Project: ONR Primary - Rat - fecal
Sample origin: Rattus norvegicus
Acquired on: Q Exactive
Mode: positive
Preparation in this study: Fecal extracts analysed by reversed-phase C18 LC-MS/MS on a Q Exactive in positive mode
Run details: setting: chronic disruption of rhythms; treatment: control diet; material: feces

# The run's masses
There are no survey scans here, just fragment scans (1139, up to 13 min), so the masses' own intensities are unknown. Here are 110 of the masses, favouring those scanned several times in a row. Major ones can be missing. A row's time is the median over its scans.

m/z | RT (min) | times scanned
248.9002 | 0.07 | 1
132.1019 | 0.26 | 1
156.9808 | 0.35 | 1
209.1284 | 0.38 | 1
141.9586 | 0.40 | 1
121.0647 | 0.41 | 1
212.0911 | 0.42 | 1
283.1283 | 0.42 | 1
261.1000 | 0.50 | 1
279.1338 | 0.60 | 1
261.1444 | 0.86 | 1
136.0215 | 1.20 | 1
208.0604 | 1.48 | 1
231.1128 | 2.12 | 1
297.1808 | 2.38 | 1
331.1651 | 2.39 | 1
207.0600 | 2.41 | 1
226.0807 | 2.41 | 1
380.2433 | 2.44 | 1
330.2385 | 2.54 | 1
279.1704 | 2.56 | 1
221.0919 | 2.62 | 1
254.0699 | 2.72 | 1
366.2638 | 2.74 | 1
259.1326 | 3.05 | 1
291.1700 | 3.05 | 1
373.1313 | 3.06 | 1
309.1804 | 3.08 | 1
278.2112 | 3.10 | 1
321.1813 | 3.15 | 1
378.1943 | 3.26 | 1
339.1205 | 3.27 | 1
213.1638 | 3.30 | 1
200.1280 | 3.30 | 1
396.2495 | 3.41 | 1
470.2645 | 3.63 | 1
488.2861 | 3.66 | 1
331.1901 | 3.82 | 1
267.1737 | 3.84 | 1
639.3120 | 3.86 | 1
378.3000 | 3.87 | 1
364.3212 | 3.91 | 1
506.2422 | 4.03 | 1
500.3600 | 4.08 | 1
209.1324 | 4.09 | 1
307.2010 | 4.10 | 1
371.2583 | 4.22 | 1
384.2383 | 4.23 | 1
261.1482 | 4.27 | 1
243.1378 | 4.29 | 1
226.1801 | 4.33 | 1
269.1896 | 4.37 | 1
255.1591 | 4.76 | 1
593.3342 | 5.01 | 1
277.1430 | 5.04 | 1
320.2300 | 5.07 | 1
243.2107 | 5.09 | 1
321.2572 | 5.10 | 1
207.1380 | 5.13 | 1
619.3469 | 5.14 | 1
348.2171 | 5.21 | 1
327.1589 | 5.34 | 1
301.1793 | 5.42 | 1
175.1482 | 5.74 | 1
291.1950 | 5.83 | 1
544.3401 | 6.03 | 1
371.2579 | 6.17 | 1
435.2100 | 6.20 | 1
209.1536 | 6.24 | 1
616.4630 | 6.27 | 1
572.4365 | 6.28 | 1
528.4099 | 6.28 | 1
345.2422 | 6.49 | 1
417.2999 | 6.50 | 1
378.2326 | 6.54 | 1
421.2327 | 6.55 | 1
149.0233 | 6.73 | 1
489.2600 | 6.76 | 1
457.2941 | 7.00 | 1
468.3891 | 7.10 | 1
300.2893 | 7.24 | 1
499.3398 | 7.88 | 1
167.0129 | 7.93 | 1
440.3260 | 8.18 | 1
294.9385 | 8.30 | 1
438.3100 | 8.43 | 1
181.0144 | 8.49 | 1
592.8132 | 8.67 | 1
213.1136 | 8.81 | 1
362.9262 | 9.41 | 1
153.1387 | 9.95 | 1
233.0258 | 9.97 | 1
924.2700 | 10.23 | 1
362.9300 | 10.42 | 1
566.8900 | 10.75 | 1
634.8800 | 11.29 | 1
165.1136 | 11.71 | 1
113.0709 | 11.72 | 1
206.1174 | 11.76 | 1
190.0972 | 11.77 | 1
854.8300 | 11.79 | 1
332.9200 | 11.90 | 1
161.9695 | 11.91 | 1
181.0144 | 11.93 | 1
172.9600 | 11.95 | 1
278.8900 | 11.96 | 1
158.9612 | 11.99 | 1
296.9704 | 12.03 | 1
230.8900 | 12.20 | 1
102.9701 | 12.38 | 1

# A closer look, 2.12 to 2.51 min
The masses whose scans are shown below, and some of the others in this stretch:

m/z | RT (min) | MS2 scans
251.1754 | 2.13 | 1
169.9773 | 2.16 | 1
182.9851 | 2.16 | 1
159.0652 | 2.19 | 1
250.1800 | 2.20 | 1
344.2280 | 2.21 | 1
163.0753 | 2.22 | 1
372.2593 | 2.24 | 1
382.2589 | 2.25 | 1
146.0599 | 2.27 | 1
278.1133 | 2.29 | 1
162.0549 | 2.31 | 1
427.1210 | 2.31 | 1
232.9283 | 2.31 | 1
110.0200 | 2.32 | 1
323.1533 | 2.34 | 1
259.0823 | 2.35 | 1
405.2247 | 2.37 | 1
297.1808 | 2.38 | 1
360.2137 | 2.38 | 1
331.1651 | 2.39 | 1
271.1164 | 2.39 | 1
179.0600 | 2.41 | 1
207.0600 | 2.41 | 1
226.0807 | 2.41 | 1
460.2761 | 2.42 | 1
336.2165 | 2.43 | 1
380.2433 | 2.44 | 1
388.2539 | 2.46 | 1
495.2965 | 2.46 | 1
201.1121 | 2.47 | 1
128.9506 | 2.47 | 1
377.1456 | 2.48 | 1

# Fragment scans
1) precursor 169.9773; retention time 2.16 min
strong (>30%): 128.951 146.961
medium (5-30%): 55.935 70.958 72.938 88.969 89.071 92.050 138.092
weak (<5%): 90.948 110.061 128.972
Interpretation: Reads as inorganic or metal-containing ion. Estimated probability 0.80.

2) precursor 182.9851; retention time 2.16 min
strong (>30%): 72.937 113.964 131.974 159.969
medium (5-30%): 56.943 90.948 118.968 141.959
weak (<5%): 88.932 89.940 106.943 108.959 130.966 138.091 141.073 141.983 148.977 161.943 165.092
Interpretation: Reads as inorganic or metal-containing ion. Estimated probability 0.80.

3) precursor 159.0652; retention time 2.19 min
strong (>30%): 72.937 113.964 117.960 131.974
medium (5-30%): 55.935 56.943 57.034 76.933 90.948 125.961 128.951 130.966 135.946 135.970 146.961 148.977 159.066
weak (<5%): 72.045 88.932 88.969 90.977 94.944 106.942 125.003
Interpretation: Best ion formula, uncertain: C7H11O4+. The call may need more than this one scan. Some main peaks are unassigned, so the spectrum may be mixed.

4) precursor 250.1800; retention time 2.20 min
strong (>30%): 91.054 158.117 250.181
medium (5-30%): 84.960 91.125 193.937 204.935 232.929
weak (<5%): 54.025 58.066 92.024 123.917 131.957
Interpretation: Likely formula C15H24NO2 ([M]+, ion C15H24NO2+). A better scan would help confirm this. Estimated probability 0.85.
Candidates for C15H24NO2 [M]+, with the chance of each:
C[N+](C)(CCCCCC(=O)O)Cc1ccccc1 (in silico), p=0.15
other, p=0.85
Peak assignments:
m/z 58.066 C3H8N+ loss of C12H16O2
m/z 91.054 C7H7+ loss of C8H17NO2
m/z 158.117 C8H16NO2+ loss of C7H8
m/z 250.181 precursor

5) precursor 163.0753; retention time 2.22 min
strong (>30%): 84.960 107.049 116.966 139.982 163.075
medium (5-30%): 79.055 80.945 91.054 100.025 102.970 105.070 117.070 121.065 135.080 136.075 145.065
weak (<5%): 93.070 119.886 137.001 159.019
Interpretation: Ion formula C10H11O2+; adduct and structure open.

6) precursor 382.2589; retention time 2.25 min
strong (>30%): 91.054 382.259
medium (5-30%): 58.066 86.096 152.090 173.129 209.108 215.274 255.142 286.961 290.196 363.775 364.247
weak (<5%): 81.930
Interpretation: Best ion formula, uncertain: C21H36NO5+. A better scan would help confirm this. Estimated probability 0.75.
Peak assignments:
m/z 58.066 C3H8N+
m/z 86.096 C5H12N+
m/z 91.054 C7H7+
m/z 290.196 C14H28NO5+ loss of C7H8
m/z 364.247 C21H34NO4+ loss of H2O
m/z 382.259 precursor

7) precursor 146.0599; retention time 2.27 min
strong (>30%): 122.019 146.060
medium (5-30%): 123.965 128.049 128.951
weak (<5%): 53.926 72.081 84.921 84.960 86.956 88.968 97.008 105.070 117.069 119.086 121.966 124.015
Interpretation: Best ion formula, uncertain: C9H8NO+. A better scan would help confirm this.

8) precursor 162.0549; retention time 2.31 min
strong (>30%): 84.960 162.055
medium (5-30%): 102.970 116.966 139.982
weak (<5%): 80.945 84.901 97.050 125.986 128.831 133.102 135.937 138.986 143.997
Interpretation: Reads as magnesium adduct ion (MgC3H12N3OS+). Estimated probability 0.56.

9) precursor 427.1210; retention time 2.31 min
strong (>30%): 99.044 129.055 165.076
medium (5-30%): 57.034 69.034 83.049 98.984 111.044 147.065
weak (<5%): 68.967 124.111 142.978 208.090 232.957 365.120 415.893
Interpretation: Ranked ion formulas (unconfirmed): C17H24NaO11+, score 0.83; C12H28O14P+, score 0.16. If right, neutral C17H24O11, [M+Na]+. Assuming C17H24NaO11+: fragment formulas: 365.120 C16H22NaO8+, 165.076 C6H13O5+, 147.065 C6H11O4+, 129.055 C6H9O3+, 111.044 C6H7O2+, 99.044 C5H7O2+, 83.049 C5H7O+, 69.034 C4H5O+, 57.034 C3H5O+.

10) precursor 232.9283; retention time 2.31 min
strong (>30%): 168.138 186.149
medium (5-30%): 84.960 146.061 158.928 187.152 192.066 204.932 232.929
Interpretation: Precursor loses C2H2O3 to 158.928.

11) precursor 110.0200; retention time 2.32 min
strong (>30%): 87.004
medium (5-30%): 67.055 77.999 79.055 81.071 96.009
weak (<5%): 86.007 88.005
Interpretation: Reads as inorganic or metal-containing ion. A better scan would help confirm this. Estimated probability 0.90.

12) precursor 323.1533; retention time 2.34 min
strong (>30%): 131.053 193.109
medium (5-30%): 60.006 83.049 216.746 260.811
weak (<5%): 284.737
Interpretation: Ranked ion formulas (unconfirmed): C15H23N4O2S+, score 0.56. If right, neutral C15H22N4O2S, [M+H]+. Assuming C15H23N4O2S+: assigned ions: 193.109 C9H13N4O+, 131.053 C6H11OS+, 83.049 C5H7O+.

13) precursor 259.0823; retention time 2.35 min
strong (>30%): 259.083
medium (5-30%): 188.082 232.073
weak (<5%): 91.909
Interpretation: Likely formula C12H10N4O3 ([M+H]+, ion C12H11N4O3+). Estimated probability 0.73.
Candidates for C12H10N4O3 [M+H]+, with the chance of each:
Cc1cc2[nH]c3nc(=O)[nH]c(=O)c-3nc2c(O)c1C (in silico), p=0.10
Cn1c2nc3ccccc3[n+](=O)c-2c([O-])n(C)c1=O, p=0.09
8-methoxy-7-methyl-1H-benzo[g]pteridine-2,4-dione, COc1cc2nc3[nH]c(=O)[nH]c(=O)c3nc2cc1C, p=0.04
9-hydroxy-7,8-dimethyl-1H-benzo[g]pteridine-2,4-dione, Cc1cc2nc3c(=O)[nH]c(=O)nc-3[nH]c2c(O)c1C (in silico), p=0.04
other, p=0.73
Peak assignments:
m/z 188.082 C10H10N3O+ loss of C2HNO2
m/z 232.073 C11H10N3O3+ loss of HCN
m/z 259.083 precursor

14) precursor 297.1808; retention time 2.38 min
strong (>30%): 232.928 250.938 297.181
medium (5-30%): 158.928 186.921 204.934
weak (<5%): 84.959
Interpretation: Reads as inorganic or metal-containing ion. Estimated probability 0.80.

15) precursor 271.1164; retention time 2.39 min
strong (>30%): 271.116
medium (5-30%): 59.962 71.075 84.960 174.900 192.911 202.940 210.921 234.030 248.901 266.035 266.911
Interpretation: Reads as inorganic or metal-containing ion. Estimated probability 0.80.

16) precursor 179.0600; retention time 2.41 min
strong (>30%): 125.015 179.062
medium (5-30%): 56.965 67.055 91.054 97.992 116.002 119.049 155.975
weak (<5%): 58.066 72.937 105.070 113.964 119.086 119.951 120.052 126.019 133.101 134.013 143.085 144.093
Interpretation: Likely formula C11H11Cl ([M+H]+, ion C11H12Cl+). Estimated probability 0.79. Class: Benzene and substituted derivatives.
Peak assignments:
m/z 67.055 C5H7+ loss of C6H5Cl
m/z 91.054 C7H7+ loss of C4H5Cl
m/z 97.992 C5H3Cl+•
m/z 125.015 C7H6Cl+ loss of C4H6
m/z 179.062 precursor

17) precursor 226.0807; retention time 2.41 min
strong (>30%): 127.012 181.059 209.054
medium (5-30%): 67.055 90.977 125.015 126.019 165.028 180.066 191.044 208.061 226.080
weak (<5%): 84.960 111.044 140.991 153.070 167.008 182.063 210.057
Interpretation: Best ion formula, uncertain: C12H15ClNO+. What was isolated is the M+2 isotope of that ion.

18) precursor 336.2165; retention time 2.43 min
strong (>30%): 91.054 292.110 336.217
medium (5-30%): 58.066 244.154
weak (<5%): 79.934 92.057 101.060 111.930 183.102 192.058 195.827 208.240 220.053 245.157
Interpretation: Best ion formula, uncertain: C19H30NO4+. A better scan would help confirm this. Estimated probability 0.80.
Peak assignments:
m/z 58.066 C3H8N+
m/z 91.054 C7H7+
m/z 183.102 C10H15O3+ loss of C9H15NO
m/z 244.154 C12H22NO4+ loss of C7H8
m/z 336.217 precursor

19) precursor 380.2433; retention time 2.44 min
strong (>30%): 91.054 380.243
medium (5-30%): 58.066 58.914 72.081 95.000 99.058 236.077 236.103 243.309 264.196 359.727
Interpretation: Best ion formula, uncertain: C21H34NO5+. Estimated probability 0.79.
Peak assignments:
m/z 58.066 C3H8N+
m/z 72.081 C4H10N+
m/z 91.054 C7H7+
m/z 95.000 C4HNO2+•
m/z 264.196 C16H26NO2+ loss of C5H8O3
m/z 380.243 precursor

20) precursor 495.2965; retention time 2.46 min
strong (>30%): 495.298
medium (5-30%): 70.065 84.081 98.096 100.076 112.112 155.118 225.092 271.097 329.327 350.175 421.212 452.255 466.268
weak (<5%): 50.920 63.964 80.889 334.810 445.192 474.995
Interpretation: Likely formula C28H38N4O4 ([M+H]+, ion C28H39N4O4+). Estimated probability 0.89.
Candidates for C28H38N4O4 [M+H]+, with the chance of each:
O=C1CC2NCCCNCCCCN(CCCN1)C(=O)CCc1ccc(O)c(c1)Oc1ccc2cc1 (in silico), p=0.13
O=C1CC(c2ccc(O)cc2)NCCCNCCCCN(C(=O)C=Cc2ccc(O)cc2)CCCN1, p=0.03
other, p=0.84
Peak assignments:
m/z 70.065 C4H8N+
m/z 84.081 C5H10N+
m/z 98.096 C6H12N+
m/z 100.076 C5H10NO+
m/z 112.112 C7H14N+
m/z 155.118 C8H15N2O+
m/z 225.092 C15H13O2+
m/z 271.097 C16H15O4+
m/z 350.175 C22H24NO3+ loss of C6H15N3O
m/z 421.212 C25H29N2O4+ loss of C3H10N2
m/z 452.255 C26H34N3O4+ loss of C2H5N
m/z 495.298 precursor

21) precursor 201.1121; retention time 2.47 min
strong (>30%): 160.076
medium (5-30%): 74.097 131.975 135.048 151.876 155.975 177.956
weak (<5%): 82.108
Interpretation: Best ion formula, uncertain: C10H17O4+. This ion alone may not settle the call. Some main peaks are unassigned, so the spectrum may be mixed.

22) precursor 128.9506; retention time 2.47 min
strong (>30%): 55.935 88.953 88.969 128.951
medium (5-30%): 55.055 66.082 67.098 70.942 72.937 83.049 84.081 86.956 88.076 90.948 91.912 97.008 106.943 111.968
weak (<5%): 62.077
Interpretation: Reads as iron adduct ion (FeC2H3NO2+). Estimated probability 0.97.

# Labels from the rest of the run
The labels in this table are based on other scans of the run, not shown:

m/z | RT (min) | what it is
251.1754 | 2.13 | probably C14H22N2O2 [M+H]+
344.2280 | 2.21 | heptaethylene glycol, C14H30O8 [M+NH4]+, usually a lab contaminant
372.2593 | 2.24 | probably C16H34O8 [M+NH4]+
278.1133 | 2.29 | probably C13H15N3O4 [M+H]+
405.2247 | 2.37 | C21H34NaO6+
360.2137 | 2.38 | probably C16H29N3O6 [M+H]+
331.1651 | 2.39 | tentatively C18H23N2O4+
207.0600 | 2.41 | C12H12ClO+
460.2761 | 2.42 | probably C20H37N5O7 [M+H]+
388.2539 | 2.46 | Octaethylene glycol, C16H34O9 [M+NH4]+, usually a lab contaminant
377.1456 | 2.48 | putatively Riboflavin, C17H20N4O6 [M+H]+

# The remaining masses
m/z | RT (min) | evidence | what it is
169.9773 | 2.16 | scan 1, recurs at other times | probably an inorganic or metal-containing ion (perhaps background, or a peak's tail)
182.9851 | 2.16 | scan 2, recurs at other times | probably an inorganic or metal-containing ion (perhaps background, or a peak's tail)
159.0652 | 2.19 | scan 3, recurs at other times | tentatively C7H11O4+ (the spectrum may be mixed) (perhaps background, or a peak's tail)
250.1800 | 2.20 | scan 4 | probably C15H24NO2 [M]+
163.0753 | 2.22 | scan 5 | probably C10H11O2+
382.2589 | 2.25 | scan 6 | tentatively C21H36NO5+
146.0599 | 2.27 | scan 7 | tentatively C9H8NO+
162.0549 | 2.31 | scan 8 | probably a magnesium adduct ion
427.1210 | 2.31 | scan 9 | no label
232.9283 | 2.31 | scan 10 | no label
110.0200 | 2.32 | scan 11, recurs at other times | probably an inorganic or metal-containing ion (perhaps background, or a peak's tail)
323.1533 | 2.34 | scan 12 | no label
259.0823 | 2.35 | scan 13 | probably C12H10N4O3 [M+H]+
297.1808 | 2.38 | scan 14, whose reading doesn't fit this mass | no label
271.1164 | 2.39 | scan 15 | probably an inorganic or metal-containing ion
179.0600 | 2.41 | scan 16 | probably C11H11Cl [M+H]+
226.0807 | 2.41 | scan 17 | perhaps an isotope peak of C12H15ClNO+
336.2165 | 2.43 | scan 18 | tentatively C19H30NO4+
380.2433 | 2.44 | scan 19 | tentatively C21H34NO5+
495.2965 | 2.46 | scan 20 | probably C28H38N4O4 [M+H]+
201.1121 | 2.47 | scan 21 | tentatively C10H17O4+ (the spectrum may be mixed)
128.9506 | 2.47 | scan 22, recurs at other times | probably an iron adduct ion (perhaps background, or a peak's tail)